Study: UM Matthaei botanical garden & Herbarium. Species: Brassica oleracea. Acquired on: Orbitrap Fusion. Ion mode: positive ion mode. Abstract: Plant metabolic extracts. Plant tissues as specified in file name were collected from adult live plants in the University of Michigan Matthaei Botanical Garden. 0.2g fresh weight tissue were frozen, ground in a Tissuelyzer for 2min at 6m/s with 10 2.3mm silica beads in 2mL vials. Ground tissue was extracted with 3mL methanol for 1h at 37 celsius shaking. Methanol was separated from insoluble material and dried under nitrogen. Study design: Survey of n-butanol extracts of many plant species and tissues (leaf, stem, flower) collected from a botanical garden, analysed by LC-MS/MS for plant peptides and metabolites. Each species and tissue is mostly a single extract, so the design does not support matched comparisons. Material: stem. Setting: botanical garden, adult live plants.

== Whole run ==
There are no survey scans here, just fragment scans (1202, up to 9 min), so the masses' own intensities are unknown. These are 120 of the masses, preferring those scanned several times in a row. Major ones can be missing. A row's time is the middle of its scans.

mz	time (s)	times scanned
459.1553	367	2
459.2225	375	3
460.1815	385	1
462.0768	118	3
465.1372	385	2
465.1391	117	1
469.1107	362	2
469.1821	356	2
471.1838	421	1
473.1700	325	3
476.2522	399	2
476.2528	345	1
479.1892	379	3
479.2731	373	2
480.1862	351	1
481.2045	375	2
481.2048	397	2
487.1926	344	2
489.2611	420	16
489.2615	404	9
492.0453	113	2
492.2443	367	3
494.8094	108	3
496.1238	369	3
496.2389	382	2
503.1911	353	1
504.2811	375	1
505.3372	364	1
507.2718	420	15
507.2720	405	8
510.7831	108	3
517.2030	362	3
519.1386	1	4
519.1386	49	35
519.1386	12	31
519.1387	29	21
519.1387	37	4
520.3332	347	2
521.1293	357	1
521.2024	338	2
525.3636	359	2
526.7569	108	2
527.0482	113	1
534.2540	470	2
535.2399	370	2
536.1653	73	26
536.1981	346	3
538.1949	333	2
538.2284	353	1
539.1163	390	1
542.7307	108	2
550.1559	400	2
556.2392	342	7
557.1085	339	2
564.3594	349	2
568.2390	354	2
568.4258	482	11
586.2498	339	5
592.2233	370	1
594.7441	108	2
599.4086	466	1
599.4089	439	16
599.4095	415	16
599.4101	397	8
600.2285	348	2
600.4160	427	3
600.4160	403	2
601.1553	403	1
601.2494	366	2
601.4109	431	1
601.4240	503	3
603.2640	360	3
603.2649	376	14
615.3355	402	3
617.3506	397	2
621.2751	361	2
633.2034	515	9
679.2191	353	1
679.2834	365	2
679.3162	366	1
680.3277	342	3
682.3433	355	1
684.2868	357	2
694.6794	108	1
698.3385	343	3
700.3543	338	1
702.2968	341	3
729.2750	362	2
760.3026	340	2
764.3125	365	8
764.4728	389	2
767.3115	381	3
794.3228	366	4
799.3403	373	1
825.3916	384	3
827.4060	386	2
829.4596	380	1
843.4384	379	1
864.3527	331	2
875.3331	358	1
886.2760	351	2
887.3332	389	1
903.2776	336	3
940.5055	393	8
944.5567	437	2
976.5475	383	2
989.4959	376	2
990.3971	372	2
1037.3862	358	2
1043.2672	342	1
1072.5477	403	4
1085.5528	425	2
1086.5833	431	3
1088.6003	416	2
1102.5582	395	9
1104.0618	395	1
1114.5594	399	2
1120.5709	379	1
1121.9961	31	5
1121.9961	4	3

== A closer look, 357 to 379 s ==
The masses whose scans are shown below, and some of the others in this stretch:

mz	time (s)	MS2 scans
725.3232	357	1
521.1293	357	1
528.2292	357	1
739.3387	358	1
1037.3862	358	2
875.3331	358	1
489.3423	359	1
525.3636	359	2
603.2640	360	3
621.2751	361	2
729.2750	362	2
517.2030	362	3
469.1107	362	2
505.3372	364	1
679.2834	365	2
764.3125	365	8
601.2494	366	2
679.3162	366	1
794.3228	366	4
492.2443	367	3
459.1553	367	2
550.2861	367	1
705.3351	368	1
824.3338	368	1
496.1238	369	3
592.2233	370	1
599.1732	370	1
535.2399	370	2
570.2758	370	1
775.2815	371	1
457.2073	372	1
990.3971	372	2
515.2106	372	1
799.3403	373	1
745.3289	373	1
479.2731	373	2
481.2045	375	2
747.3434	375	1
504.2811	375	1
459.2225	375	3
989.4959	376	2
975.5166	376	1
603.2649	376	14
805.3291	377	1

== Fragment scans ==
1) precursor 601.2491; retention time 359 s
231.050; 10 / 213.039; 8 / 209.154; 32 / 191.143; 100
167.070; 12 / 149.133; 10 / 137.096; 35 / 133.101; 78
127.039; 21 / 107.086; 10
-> Likely formula C28H40O14 ([M+H]+, ion C28H41O14+). (p = 0.84).
Peak formulas, by exact mass:
107.086 = C8H11+
127.039 = C6H7O3+
133.101 = C10H13+
137.096 = C9H13O+
149.133 = C11H17+
167.070 = C9H11O3+
191.143 = C13H19O+
209.154 = C13H21O2+
213.039 = C9H9O6+
231.050 = C9H11O7+

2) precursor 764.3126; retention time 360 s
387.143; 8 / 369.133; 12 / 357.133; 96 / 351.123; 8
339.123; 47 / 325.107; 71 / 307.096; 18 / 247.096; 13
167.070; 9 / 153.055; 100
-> Tentatively COc1cc(C(O)C(CO)Oc2c(OC)cc(C3Oc4c(OC)cc(C=CCO)cc4C3COC3OC(CO)C(O)C(O)C3O)cc2OC)ccc1O or a related isomer (C37H46O16, [M+NH4]+). (p = 0.50). Likely class: 2-arylbenzofuran flavonoids.
Peak formulas, by exact mass:
153.055 = C8H9O3+
167.070 = C9H11O3+
247.096 = C14H15O4+
307.096 = C19H15O4+
325.107 = C19H17O5+
339.123 = C20H19O5+
351.123 = C21H19O5+
357.133 = C20H21O6+
369.133 = C21H21O6+
387.143 = C21H23O7+
Ranked candidates for C37H46O16 [M+NH4]+:
0.13 COc1cc(C(O)C(CO)Oc2c(OC)cc(C3Oc4c(OC)cc(C=CCO)cc4C3COC3OC(CO)C(O)C(O)C3O)cc2OC)ccc1O
0.03 COc1cc(C(O)C(CO)Oc2c(OC)cc(C3Oc4c(OC)cc(C=CCO)cc4C3CO)cc2OC)ccc1OC1OC(CO)C(O)C(O)C1O (in silico)
0.84 something else

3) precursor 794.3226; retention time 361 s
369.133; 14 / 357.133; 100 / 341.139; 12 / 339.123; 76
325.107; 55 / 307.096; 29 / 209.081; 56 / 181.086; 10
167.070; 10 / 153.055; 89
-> Tentatively COc1cc(C(O)C(CO)Oc2c(OC)cc(C3OC(c4cc(OC)c(O)c(OC)c4)C4COCC34)cc2OC)ccc1OC1OC(CO)C(O)C(O)C1O or a related isomer (C38H48O17, [M+NH4]+). (p = 0.51). Likely class: Lignan glycosides.
Peak formulas, by exact mass:
153.055 = C8H9O3+
167.070 = C9H11O3+
181.086 = C10H13O3+
209.081 = C11H13O4+
307.096 = C19H15O4+
325.107 = C19H17O5+
339.123 = C20H19O5+
341.139 = C20H21O5+
357.133 = C20H21O6+
369.133 = C21H21O6+

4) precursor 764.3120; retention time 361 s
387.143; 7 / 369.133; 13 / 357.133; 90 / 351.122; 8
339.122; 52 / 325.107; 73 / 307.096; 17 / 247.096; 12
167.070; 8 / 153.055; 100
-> Tentatively COc1cc(C(O)C(CO)Oc2c(OC)cc(C3Oc4c(OC)cc(C=CCO)cc4C3COC3OC(CO)C(O)C(O)C3O)cc2OC)ccc1O or a related isomer (C37H46O16, [M+NH4]+). (p = 0.50). Likely class: 2-arylbenzofuran flavonoids.
Peak formulas, by exact mass:
153.055 = C8H9O3+
167.070 = C9H11O3+
247.096 = C14H15O4+
307.096 = C19H15O4+
325.107 = C19H17O5+
339.122 = C20H19O5+
351.122 = C21H19O5+
357.133 = C20H21O6+
369.133 = C21H21O6+
387.143 = C21H23O7+
Ranked candidates for C37H46O16 [M+NH4]+:
0.13 COc1cc(C(O)C(CO)Oc2c(OC)cc(C3Oc4c(OC)cc(C=CCO)cc4C3COC3OC(CO)C(O)C(O)C3O)cc2OC)ccc1O
0.03 COc1cc(C(O)C(CO)Oc2c(OC)cc(C3Oc4c(OC)cc(C=CCO)cc4C3CO)cc2OC)ccc1OC1OC(CO)C(O)C(O)C1O (in silico)
0.84 something else

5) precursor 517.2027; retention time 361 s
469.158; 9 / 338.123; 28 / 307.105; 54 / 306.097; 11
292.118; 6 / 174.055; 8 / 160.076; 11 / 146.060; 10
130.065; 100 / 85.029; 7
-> Tentatively O=C(O)Cc1cn(C2OC(CO)C(O)C(O)C2OC2OC(CO)C(O)C(O)C2O)c2ccccc12 or a related isomer (C22H29NO12, [M+NH4]+). (p = 0.68).
Peak formulas, by exact mass:
85.029 = C4H5O2+
130.065 = C9H8N+
146.060 = C9H8NO+
160.076 = C10H10NO+
174.055 = C10H8NO2+
292.118 = C15H18NO5+
306.097 = C15H16NO6+
307.105 = C15H17NO6+•
338.123 = C16H20NO7+

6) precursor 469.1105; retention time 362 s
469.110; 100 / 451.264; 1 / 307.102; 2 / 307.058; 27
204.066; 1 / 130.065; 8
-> Likely formula C22H22O10 ([M+Na]+, ion C22H22NaO10+). (p = 0.71).
Peak formulas, by exact mass:
307.058 = C16H12NaO5+
469.110 = C22H22NaO10+ (precursor)

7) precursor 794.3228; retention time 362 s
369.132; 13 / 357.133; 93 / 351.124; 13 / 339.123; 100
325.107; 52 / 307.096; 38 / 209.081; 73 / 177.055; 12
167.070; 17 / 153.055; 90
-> Tentatively COc1cc(C(O)C(CO)Oc2c(OC)cc(C3OC(c4cc(OC)c(O)c(OC)c4)C4COCC34)cc2OC)ccc1OC1OC(CO)C(O)C(O)C1O or a related isomer (C38H48O17, [M+NH4]+). (p = 0.51).
Peak formulas, by exact mass:
153.055 = C8H9O3+
167.070 = C9H11O3+
177.055 = C10H9O3+
209.081 = C11H13O4+
307.096 = C19H15O4+
325.107 = C19H17O5+
339.123 = C20H19O5+
351.124 = C21H19O5+
357.133 = C20H21O6+
369.132 = C21H21O6+

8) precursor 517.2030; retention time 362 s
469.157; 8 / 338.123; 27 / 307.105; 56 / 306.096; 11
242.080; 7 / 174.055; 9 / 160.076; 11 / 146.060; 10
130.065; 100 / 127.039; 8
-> Tentatively O=C(O)Cc1cn(C2OC(CO)C(O)C(O)C2OC2OC(CO)C(O)C(O)C2O)c2ccccc12 or a related isomer (C22H29NO12, [M+NH4]+). (p = 0.67).
Peak formulas, by exact mass:
127.039 = C6H7O3+
130.065 = C9H8N+
146.060 = C9H8NO+
160.076 = C10H10NO+
174.055 = C10H8NO2+
307.105 = C15H17NO6+•
338.123 = C16H20NO7+

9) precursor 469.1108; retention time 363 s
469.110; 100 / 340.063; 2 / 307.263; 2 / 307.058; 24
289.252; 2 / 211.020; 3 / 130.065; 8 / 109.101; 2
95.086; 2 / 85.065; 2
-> Likely formula C22H22O10 ([M+Na]+, ion C22H22NaO10+). (p = 0.79).
Peak formulas, by exact mass:
85.065 = C5H9O+
95.086 = C7H11+
109.101 = C8H13+
307.058 = C16H12NaO5+
469.110 = C22H22NaO10+ (precursor)

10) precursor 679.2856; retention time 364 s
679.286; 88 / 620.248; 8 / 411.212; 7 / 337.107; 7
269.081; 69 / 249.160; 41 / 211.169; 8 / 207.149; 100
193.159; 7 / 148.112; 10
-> Tentative composition C36H43N2O11+. (p = 0.58).
Peak formulas, by exact mass:
148.112 = C10H14N+
193.159 = C13H21O+
207.149 = C12H19N2O+
211.169 = C13H23O2+
249.160 = C14H21N2O2+
269.081 = C16H13O4+
337.107 = C20H17O5+
411.212 = C20H31N2O7+
620.248 = C34H38NO10+ (loss of C2H5NO)
679.286 = C36H43N2O11+ (precursor)

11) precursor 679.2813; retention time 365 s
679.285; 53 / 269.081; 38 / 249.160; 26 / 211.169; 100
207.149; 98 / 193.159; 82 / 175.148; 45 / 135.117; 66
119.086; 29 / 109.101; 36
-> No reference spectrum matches. No confident formula. Low-mass fragments fit 135.117 C10H15+, 119.086 C9H11+, 109.101 C8H13+.

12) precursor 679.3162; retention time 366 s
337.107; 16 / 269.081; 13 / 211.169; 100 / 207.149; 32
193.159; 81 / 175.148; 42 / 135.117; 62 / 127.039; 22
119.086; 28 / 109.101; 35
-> Likely formula C31H50O16 ([M+H]+, ion C31H51O16+). (p = 0.85).
Peak formulas, by exact mass:
109.101 = C8H13+
119.086 = C9H11+
127.039 = C6H7O3+
135.117 = C10H15+
175.148 = C13H19+
193.159 = C13H21O+
211.169 = C13H23O2+
269.081 = C16H13O4+
337.107 = C20H17O5+

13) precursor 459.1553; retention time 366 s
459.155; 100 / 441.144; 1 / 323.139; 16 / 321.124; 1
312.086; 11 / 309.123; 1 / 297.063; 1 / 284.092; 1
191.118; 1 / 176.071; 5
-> Tentative composition C26H23N2O6+. (p = 0.66).
Peak formulas, by exact mass:
176.071 = C10H10NO2+
191.118 = C11H15N2O+
284.092 = C16H14NO4+
309.123 = C18H17N2O3+
312.086 = C17H14NO5+
321.124 = C19H17N2O3+
323.139 = C19H19N2O3+
441.144 = C26H21N2O5+ (loss of H2O)
459.155 = C26H23N2O6+ (precursor)

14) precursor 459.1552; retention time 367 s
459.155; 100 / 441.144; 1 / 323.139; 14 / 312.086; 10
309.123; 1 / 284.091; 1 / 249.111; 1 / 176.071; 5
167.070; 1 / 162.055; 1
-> Tentative composition C26H23N2O6+. (p = 0.66).
Peak formulas, by exact mass:
162.055 = C9H8NO2+
167.070 = C9H11O3+
176.071 = C10H10NO2+
284.091 = C16H14NO4+
309.123 = C18H17N2O3+
312.086 = C17H14NO5+
323.139 = C19H19N2O3+
441.144 = C26H21N2O5+ (loss of H2O)
459.155 = C26H23N2O6+ (precursor)

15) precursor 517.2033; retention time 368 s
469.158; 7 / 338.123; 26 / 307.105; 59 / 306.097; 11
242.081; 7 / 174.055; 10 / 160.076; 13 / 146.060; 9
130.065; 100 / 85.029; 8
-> Tentatively O=C(O)Cc1cn(C2OC(CO)C(O)C(O)C2OC2OC(CO)C(O)C(O)C2O)c2ccccc12 or a related isomer (C22H29NO12, [M+NH4]+). (p = 0.68).
Peak formulas, by exact mass:
85.029 = C4H5O2+
130.065 = C9H8N+
146.060 = C9H8NO+
160.076 = C10H10NO+
174.055 = C10H8NO2+
242.081 = C14H12NO3+
306.097 = C15H16NO6+
307.105 = C15H17NO6+•
338.123 = C16H20NO7+

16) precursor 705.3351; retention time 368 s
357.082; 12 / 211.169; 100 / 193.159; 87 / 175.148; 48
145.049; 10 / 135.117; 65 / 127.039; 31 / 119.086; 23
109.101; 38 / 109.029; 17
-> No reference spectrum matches. Formula candidates: C33H53O16+, score 0.34. Low-mass fragments fit 135.117 C10H15+, 127.039 C6H7O3+, 119.086 C9H11+, 109.101 C8H13+, 109.029 C6H5O2+.

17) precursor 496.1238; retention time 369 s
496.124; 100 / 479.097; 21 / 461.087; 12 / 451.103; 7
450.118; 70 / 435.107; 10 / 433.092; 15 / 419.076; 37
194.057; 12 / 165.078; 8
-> Likely formula C25H21NO10 ([M+H]+, ion C25H22NO10+). (p = 0.98).
Peak formulas, by exact mass:
165.078 = C9H11NO2+•
194.057 = C10H10O4+•
419.076 = C23H15O8+ (loss of C2H7NO2)
433.092 = C24H17O8+ (loss of CH5NO2)
435.107 = C24H19O8+ (loss of CH3NO2)
450.118 = C24H20NO8+ (loss of CH2O2)
451.103 = C24H19O9+ (loss of CH3NO)
461.087 = C25H17O9+ (loss of H2O + NH3)
479.097 = C25H19O10+ (loss of NH3)
496.124 = C25H22NO10+ (precursor)

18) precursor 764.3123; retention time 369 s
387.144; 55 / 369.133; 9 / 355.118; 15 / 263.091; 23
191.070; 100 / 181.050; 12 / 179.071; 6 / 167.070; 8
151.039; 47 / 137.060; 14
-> Tentatively COc1cc(C2OC(c3cc(OC)c(OC(CO)C(O)c4ccc(OC5OC(CO)C(O)C(O)C5O)c(OC)c4)c(OC)c3)C3COCC23)ccc1O or a related isomer (C37H46O16, [M+NH4]+). (p = 0.52). Likely class: Lignan glycosides.
Peak formulas, by exact mass:
137.060 = C8H9O2+
151.039 = C8H7O3+
167.070 = C9H11O3+
179.071 = C10H11O3+
181.050 = C9H9O4+
191.070 = C11H11O3+
263.091 = C14H15O5+
355.118 = C20H19O6+
369.133 = C21H21O6+
387.144 = C21H23O7+

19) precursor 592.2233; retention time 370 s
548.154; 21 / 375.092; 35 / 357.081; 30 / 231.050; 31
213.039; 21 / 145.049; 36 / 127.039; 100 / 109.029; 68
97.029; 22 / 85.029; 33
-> Likely formula C25H34O15 ([M+NH4]+, ion C25H38NO15+). (p = 0.91).
Peak formulas, by exact mass:
85.029 = C4H5O2+
97.029 = C5H5O2+
109.029 = C6H5O2+
127.039 = C6H7O3+
145.049 = C6H9O4+
213.039 = C9H9O6+
231.050 = C9H11O7+
357.081 = C15H17O10+
375.092 = C15H19O11+

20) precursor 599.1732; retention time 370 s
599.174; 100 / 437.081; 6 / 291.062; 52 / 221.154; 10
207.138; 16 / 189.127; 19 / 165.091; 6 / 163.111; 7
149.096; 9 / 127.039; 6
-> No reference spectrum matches. No confident formula. Low-mass fragments fit 149.096 C10H13O+, 127.039 C6H7O3+.

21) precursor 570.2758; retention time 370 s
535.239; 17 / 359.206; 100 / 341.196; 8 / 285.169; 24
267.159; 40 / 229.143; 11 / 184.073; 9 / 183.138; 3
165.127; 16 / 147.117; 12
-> Tentative composition C24H44NO14+. (p = 0.67).
Peak formulas, by exact mass:
147.117 = C11H15+
165.127 = C11H17O+
229.143 = C12H21O4+
267.159 = C15H23O4+
285.169 = C15H25O5+
341.196 = C18H29O6+
359.206 = C18H31O7+
535.239 = C24H39O13+ (loss of H2O + NH3)
Ranked candidates for C24H40O14 [M+NH4]+:
0.16 CCCCCCC=CC(CC(=O)OC1C(OC2OC(CO)C(O)C(O)C2O)OC(CO)C(O)C1O)C(=O)O
0.04 CCCCCCC=CC(CC(=O)O)C(=O)OC1C(O)C(CO)OC(OC2OC(CO)C(O)C(O)C2O)C1O
0.80 something else

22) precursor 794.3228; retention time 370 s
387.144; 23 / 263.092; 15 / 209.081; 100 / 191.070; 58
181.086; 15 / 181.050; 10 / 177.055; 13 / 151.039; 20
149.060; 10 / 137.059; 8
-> Tentatively COc1cc(C(O)C(CO)Oc2c(OC)cc(C3OC(c4cc(OC)c(O)c(OC)c4)C4COCC34)cc2OC)ccc1OC1OC(CO)C(O)C(O)C1O or a related isomer (C38H48O17, [M+NH4]+). (p = 0.52). Likely class: Lignan glycosides.
Peak formulas, by exact mass:
137.059 = C8H9O2+
149.060 = C9H9O2+
151.039 = C8H7O3+
177.055 = C10H9O3+
181.050 = C9H9O4+
181.086 = C10H13O3+
191.070 = C11H11O3+
209.081 = C11H13O4+
263.092 = C14H15O5+
387.144 = C21H23O7+

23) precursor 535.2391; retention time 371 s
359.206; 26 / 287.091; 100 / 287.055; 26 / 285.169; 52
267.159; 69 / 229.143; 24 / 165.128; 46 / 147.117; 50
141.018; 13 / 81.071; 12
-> Composition C24H39O13+; not identified further. (p = 0.93).
Peak formulas, by exact mass:
81.071 = C6H9+
141.018 = C6H5O4+
147.117 = C11H15+
165.128 = C11H17O+
229.143 = C12H21O4+
267.159 = C15H23O4+
285.169 = C15H25O5+
287.055 = C15H11O6+
287.091 = C16H15O5+
359.206 = C18H31O7+

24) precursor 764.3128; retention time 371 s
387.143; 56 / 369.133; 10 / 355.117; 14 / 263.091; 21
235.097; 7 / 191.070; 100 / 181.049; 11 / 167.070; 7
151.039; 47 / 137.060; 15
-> Tentatively COc1cc(C2OC(c3cc(OC)c(OC(CO)C(O)c4ccc(OC5OC(CO)C(O)C(O)C5O)c(OC)c4)c(OC)c3)C3COCC23)ccc1O or a related isomer (C37H46O16, [M+NH4]+). (p = 0.52). Likely class: Lignan glycosides.
Peak formulas, by exact mass:
137.060 = C8H9O2+
151.039 = C8H7O3+
167.070 = C9H11O3+
181.049 = C9H9O4+
191.070 = C11H11O3+
235.097 = C13H15O4+
263.091 = C14H15O5+
355.117 = C20H19O6+
369.133 = C21H21O6+
387.143 = C21H23O7+

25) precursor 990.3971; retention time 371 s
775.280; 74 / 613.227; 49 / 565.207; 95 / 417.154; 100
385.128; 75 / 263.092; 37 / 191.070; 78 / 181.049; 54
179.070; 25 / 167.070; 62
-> Composition C48H64NO21+; not identified further. (p = 0.95). Likely class: Lignan glycosides.
Peak formulas, by exact mass:
167.070 = C9H11O3+
179.070 = C10H11O3+
181.049 = C9H9O4+
191.070 = C11H11O3+
263.092 = C14H15O5+
385.128 = C21H21O7+
417.154 = C22H25O8+
565.207 = C31H33O10+
613.227 = C32H37O12+
775.280 = C38H47O17+

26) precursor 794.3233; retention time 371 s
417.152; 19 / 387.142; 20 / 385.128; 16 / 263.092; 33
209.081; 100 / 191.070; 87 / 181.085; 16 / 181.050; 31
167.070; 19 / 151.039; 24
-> Tentatively COc1cc(C(O)C(CO)Oc2c(OC)cc(C3OC(c4cc(OC)c(O)c(OC)c4)C4COCC34)cc2OC)ccc1OC1OC(CO)C(O)C(O)C1O or a related isomer (C38H48O17, [M+NH4]+). (p = 0.52). Likely class: Lignan glycosides.
Peak formulas, by exact mass:
151.039 = C8H7O3+
167.070 = C9H11O3+
181.050 = C9H9O4+
181.085 = C10H13O3+
191.070 = C11H11O3+
209.081 = C11H13O4+
263.092 = C14H15O5+
385.128 = C21H21O7+
417.152 = C32H19N+•

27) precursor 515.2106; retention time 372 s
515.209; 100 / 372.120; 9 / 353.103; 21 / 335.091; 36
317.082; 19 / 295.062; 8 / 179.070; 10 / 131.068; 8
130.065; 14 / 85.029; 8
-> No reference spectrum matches. No confident formula. Low-mass fragments fit 130.065 C9H8N+. Often a marker: 130.065 (indole methylene); isomers are possible.

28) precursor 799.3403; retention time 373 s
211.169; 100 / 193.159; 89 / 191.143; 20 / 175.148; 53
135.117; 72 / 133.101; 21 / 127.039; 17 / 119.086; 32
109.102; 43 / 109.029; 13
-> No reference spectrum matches. No confident formula. Low-mass fragments fit 135.117 C10H15+, 133.101 C10H13+, 127.039 C6H7O3+, 119.086 C9H11+, 109.102 C8H13+, 109.029 C6H5O2+.

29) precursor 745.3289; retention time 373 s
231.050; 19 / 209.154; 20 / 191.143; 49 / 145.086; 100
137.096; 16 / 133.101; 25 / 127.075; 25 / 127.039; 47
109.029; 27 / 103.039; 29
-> Tentative composition C35H53O17+. (p = 0.80).
Peak formulas, by exact mass:
103.039 = C4H7O3+
109.029 = C6H5O2+
127.039 = C6H7O3+
127.075 = C7H11O2+
133.101 = C10H13+
137.096 = C9H13O+
145.086 = C7H13O3+
191.143 = C13H19O+
209.154 = C13H21O2+
231.050 = C9H11O7+

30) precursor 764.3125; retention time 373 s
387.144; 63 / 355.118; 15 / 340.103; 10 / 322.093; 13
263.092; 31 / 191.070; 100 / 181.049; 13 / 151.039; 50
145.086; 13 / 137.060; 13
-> Tentatively COc1cc(C2OC(c3cc(OC)c(OC(CO)C(O)c4ccc(OC5OC(CO)C(O)C(O)C5O)c(OC)c4)c(OC)c3)C3COCC23)ccc1O or a related isomer (C37H46O16, [M+NH4]+). (p = 0.52). Likely class: Lignan glycosides.
Peak formulas, by exact mass:
137.060 = C8H9O2+
145.086 = C7H13O3+
151.039 = C8H7O3+
181.049 = C9H9O4+
191.070 = C11H11O3+
263.092 = C14H15O5+
322.093 = C15H16NO7+
340.103 = C15H18NO8+
355.118 = C20H19O6+
387.144 = C21H23O7+

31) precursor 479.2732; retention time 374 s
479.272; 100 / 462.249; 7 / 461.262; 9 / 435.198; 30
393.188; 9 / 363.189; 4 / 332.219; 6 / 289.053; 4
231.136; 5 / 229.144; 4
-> Likely formula C23H40N2O7 ([M+Na]+, ion C23H40N2NaO7+).

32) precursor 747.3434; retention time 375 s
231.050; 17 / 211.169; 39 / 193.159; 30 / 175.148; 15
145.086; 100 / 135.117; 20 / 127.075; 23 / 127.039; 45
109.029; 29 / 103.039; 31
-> Tentative composition C35H55O17+. Another ion of the same compound would help confirm this. (p = 0.61).
Peak formulas, by exact mass:
103.039 = C4H7O3+
109.029 = C6H5O2+
127.039 = C6H7O3+
127.075 = C7H11O2+
135.117 = C10H15+
145.086 = C7H13O3+
175.148 = C13H19+
193.159 = C13H21O+
211.169 = C13H23O2+
231.050 = C9H11O7+

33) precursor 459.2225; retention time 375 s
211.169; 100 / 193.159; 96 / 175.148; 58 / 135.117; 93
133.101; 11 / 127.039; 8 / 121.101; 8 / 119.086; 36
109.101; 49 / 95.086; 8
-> Tentatively CC1=CC(=O)CC(C)(C)C1CCC(C)OC1OC(COC(=O)CC(=O)O)C(O)C(O)C1O or a related isomer (C22H34O10, [M+H]+). (p = 0.70). Likely class: Fatty Acyls.
Peak formulas, by exact mass:
95.086 = C7H11+
109.101 = C8H13+
119.086 = C9H11+
121.101 = C9H13+
127.039 = C6H7O3+
133.101 = C10H13+
135.117 = C10H15+
175.148 = C13H19+
193.159 = C13H21O+
211.169 = C13H23O2+

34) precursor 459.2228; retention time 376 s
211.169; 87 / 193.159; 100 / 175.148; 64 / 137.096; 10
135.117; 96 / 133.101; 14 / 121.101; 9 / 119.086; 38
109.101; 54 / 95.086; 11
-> Tentatively CC1=CC(=O)CC(C)(C)C1CCC(C)OC1OC(COC(=O)CC(=O)O)C(O)C(O)C1O or a related isomer (C22H34O10, [M+H]+). (p = 0.70). Likely class: Fatty Acyls.
Peak formulas, by exact mass:
95.086 = C7H11+
109.101 = C8H13+
119.086 = C9H11+
121.101 = C9H13+
133.101 = C10H13+
135.117 = C10H15+
137.096 = C9H13O+
175.148 = C13H19+
193.159 = C13H21O+
211.169 = C13H23O2+

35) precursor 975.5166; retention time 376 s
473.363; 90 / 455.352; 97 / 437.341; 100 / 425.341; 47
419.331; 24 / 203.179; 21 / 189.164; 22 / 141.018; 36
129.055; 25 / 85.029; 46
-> Tentatively CC1OC(OC2C(OC3C(OC4CCC5(C)C(CCC6(C)C5CC=C5C7CC(C)(CO)C(O)C(O)C7(C)CCC56C)C4(C)CO)OC(C(=O)O)C(O)C3O)OC(CO)C(O)C2O)C(O)C(O)C1O or a related isomer (C48H78O20, [M+H]+). (p = 0.52). Likely class: Prenol lipids.
Peak formulas, by exact mass:
85.029 = C4H5O2+
129.055 = C6H9O3+
141.018 = C6H5O4+
189.164 = C14H21+
203.179 = C15H23+
419.331 = C30H43O+
425.341 = C29H45O2+
437.341 = C30H45O2+
455.352 = C30H47O3+
473.363 = C30H49O4+

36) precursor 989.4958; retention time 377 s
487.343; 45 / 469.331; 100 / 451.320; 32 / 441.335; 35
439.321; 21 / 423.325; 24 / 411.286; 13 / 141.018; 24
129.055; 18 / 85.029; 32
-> Likely formula C48H76O21 ([M+H]+, ion C48H77O21+). (p = 0.98).
Peak formulas, by exact mass:
85.029 = C4H5O2+
129.055 = C6H9O3+
141.018 = C6H5O4+
423.325 = C29H43O2+
439.321 = C29H43O3+
441.335 = C29H45O3+
451.320 = C30H43O3+
469.331 = C30H45O4+
487.343 = C30H47O5+

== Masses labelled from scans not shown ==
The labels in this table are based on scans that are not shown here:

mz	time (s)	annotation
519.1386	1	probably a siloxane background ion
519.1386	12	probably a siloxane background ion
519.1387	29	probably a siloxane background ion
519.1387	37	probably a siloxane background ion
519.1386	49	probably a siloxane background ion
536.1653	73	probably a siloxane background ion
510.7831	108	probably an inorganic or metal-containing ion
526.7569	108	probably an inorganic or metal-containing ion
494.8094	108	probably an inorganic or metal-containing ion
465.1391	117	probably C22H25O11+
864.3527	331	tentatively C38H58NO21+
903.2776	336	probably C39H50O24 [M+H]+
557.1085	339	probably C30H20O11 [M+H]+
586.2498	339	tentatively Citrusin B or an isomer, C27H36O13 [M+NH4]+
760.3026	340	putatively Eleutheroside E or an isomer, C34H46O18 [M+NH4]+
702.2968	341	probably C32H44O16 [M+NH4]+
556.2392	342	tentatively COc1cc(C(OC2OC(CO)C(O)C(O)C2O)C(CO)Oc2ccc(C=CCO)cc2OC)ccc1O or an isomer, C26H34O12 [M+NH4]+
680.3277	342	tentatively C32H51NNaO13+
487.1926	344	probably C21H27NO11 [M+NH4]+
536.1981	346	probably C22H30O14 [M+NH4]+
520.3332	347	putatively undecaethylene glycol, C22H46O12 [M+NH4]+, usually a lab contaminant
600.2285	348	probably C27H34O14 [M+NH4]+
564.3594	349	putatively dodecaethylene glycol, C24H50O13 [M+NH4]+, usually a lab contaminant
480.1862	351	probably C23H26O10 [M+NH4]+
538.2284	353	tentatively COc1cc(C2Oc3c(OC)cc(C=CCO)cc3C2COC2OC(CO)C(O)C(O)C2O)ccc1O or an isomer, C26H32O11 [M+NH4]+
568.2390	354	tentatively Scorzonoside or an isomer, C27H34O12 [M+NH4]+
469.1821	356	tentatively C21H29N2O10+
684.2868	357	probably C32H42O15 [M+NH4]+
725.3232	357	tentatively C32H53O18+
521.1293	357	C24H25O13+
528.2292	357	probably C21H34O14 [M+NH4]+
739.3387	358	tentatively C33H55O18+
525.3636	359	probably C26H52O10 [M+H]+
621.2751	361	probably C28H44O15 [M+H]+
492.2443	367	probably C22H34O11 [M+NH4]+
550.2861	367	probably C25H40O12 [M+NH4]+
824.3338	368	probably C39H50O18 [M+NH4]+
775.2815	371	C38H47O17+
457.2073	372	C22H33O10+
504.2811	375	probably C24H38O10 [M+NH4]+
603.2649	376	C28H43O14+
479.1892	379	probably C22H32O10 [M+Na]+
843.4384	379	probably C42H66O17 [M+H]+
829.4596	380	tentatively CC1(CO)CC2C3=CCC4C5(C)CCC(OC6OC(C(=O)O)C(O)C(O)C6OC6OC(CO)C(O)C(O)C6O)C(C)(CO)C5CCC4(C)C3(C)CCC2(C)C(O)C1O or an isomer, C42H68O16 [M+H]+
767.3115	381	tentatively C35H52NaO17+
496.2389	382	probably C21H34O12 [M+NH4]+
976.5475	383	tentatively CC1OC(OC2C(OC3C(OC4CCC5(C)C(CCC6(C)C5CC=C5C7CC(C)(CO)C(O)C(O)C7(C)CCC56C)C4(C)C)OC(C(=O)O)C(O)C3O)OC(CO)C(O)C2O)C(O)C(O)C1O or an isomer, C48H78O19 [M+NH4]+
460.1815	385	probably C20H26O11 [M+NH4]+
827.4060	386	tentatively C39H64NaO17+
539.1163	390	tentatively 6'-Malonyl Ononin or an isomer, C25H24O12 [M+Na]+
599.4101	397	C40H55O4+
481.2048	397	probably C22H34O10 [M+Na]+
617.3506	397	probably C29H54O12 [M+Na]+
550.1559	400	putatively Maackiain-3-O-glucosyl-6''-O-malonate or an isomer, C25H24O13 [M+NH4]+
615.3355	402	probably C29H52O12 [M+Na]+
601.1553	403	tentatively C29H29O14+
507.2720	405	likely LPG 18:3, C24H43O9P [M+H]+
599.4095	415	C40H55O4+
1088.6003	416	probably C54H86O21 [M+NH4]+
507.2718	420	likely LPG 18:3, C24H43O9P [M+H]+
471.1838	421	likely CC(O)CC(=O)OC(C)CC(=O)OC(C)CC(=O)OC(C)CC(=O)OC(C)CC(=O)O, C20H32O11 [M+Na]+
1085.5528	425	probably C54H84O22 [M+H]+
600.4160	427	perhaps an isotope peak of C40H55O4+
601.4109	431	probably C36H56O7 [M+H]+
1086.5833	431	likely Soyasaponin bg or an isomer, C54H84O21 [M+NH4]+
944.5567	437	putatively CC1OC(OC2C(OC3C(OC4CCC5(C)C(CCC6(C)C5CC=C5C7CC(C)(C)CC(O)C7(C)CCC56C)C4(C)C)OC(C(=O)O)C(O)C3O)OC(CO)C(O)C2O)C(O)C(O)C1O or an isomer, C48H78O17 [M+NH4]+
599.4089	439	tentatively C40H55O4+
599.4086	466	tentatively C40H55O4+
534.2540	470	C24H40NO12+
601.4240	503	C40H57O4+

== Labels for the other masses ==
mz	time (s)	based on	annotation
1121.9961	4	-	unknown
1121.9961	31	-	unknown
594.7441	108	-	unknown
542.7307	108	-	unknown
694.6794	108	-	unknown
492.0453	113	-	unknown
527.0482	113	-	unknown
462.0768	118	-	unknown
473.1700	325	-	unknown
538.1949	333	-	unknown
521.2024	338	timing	probably [M+H-H2O]+ of the molecule that gives 556.2392 (C26H34O12)
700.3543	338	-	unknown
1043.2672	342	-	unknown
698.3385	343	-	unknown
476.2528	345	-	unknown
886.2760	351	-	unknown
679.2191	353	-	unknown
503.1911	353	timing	probably [M+H-H2O]+ of the molecule that gives 538.2284 (C26H32O11)
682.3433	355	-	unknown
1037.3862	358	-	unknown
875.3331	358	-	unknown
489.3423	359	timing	probably [M+H-2H2O]+ of the molecule that gives 525.3636 (C26H52O10)
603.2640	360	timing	probably [M+H-H2O]+ of the molecule that gives 621.2751 (C28H44O15)
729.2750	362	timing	probably [M+H-H2O]+ of the molecule that gives 764.3125 (C37H46O16)
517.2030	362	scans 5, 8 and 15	tentatively O=C(O)Cc1cn(C2OC(CO)C(O)C(O)C2OC2OC(CO)C(O)C(O)C2O)c2ccccc12 or an isomer, C22H29NO12 [M+NH4]+
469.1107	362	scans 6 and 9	probably C22H22O10 [M+Na]+
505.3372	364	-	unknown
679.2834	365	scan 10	tentatively C36H43N2O11+
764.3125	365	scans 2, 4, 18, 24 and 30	tentatively COc1cc(C(O)C(CO)Oc2c(OC)cc(C3Oc4c(OC)cc(C=CCO)cc4C3COC3OC(CO)C(O)C(O)C3O)cc2OC)ccc1O or an isomer, C37H46O16 [M+NH4]+
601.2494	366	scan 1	probably C28H40O14 [M+H]+
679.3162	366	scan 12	probably C31H50O16 [M+H]+
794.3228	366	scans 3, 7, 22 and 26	tentatively COc1cc(C(O)C(CO)Oc2c(OC)cc(C3OC(c4cc(OC)c(O)c(OC)c4)C4COCC34)cc2OC)ccc1OC1OC(CO)C(O)C(O)C1O or an isomer, C38H48O17 [M+NH4]+
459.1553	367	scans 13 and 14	tentatively C26H23N2O6+
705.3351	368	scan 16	unknown
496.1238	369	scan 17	probably C25H21NO10 [M+H]+
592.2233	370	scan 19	probably C25H34O15 [M+NH4]+
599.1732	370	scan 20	unknown
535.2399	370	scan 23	C24H39O13+
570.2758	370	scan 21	tentatively C24H44NO14+
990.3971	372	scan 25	C48H64NO21+
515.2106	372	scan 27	unknown
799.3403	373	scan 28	unknown
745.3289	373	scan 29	tentatively C35H53O17+
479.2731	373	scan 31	probably C23H40N2O7 [M+Na]+
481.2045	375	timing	probably [M+Na]+ of the molecule that gives 459.2225 (C22H34O10)
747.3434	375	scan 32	tentatively C35H55O17+
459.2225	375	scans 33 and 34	tentatively CC1=CC(=O)CC(C)(C)C1CCC(C)OC1OC(COC(=O)CC(=O)O)C(O)C(O)C1O or an isomer, C22H34O10 [M+H]+
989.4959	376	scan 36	probably C48H76O21 [M+H]+
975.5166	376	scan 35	tentatively CC1OC(OC2C(OC3C(OC4CCC5(C)C(CCC6(C)C5CC=C5C7CC(C)(CO)C(O)C(O)C7(C)CCC56C)C4(C)CO)OC(C(=O)O)C(O)C3O)OC(CO)C(O)C2O)C(O)C(O)C1O or an isomer, C48H78O20 [M+H]+
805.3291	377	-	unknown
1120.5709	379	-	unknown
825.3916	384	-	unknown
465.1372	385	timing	probably [M+Na]+ of the molecule that gives 460.1815 (C20H26O11)
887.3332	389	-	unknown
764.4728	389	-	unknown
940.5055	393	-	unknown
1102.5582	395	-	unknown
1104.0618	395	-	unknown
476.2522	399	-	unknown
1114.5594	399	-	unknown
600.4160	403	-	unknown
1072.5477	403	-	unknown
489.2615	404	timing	probably [M+H-H2O]+ of the molecule that gives 507.2720 (likely LPG 18:3)
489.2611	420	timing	probably [M+H-H2O]+ of the molecule that gives 507.2718 (likely LPG 18:3)
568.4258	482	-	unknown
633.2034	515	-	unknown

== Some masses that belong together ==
- At 342 s, 2 masses probably come from one molecule, tentatively COc1cc(C(OC2OC(CO)C(O)C(O)C2O)C(CO)Oc2ccc(C=CCO)cc2OC)ccc1O or an isomer (C26H34O12): 556.2392 [M+NH4]+ and 521.2024 [M+H-H2O]+.
- At 353 s, 2 masses probably come from one molecule, tentatively COc1cc(C2Oc3c(OC)cc(C=CCO)cc3C2COC2OC(CO)C(O)C(O)C2O)ccc1O or an isomer (C26H32O11): 538.2284 [M+NH4]+ and 503.1911 [M+H-H2O]+.
- At 359 s, 2 masses probably come from one molecule, C26H52O10: 525.3636 [M+H]+ and 489.3423 [M+H-2H2O]+.
- At 361 s, 2 masses probably come from one molecule, C28H44O15: 621.2751 [M+H]+ and 603.2640 [M+H-H2O]+.
- At 365 s, 2 masses probably come from one molecule, tentatively COc1cc(C(O)C(CO)Oc2c(OC)cc(C3Oc4c(OC)cc(C=CCO)cc4C3COC3OC(CO)C(O)C(O)C3O)cc2OC)ccc1O or an isomer (C37H46O16): 764.3125 [M+NH4]+ and 729.2750 [M+H-H2O]+.
- At 375 s, 2 masses probably come from one molecule, tentatively CC1=CC(=O)CC(C)(C)C1CCC(C)OC1OC(COC(=O)CC(=O)O)C(O)C(O)C1O or an isomer (C22H34O10): 459.2225 [M+H]+ and 481.2045 [M+Na]+.
- At 385 s, 2 masses probably come from one molecule, C20H26O11: 460.1815 [M+NH4]+ and 465.1372 [M+Na]+.
- At 405 s, 2 masses probably come from one molecule, likely LPG 18:3 (C24H43O9P): 507.2720 [M+H]+ and 489.2615 [M+H-H2O]+.
- At 420 s, 2 masses probably come from one molecule, likely LPG 18:3 (C24H43O9P): 507.2718 [M+H]+ and 489.2611 [M+H-H2O]+.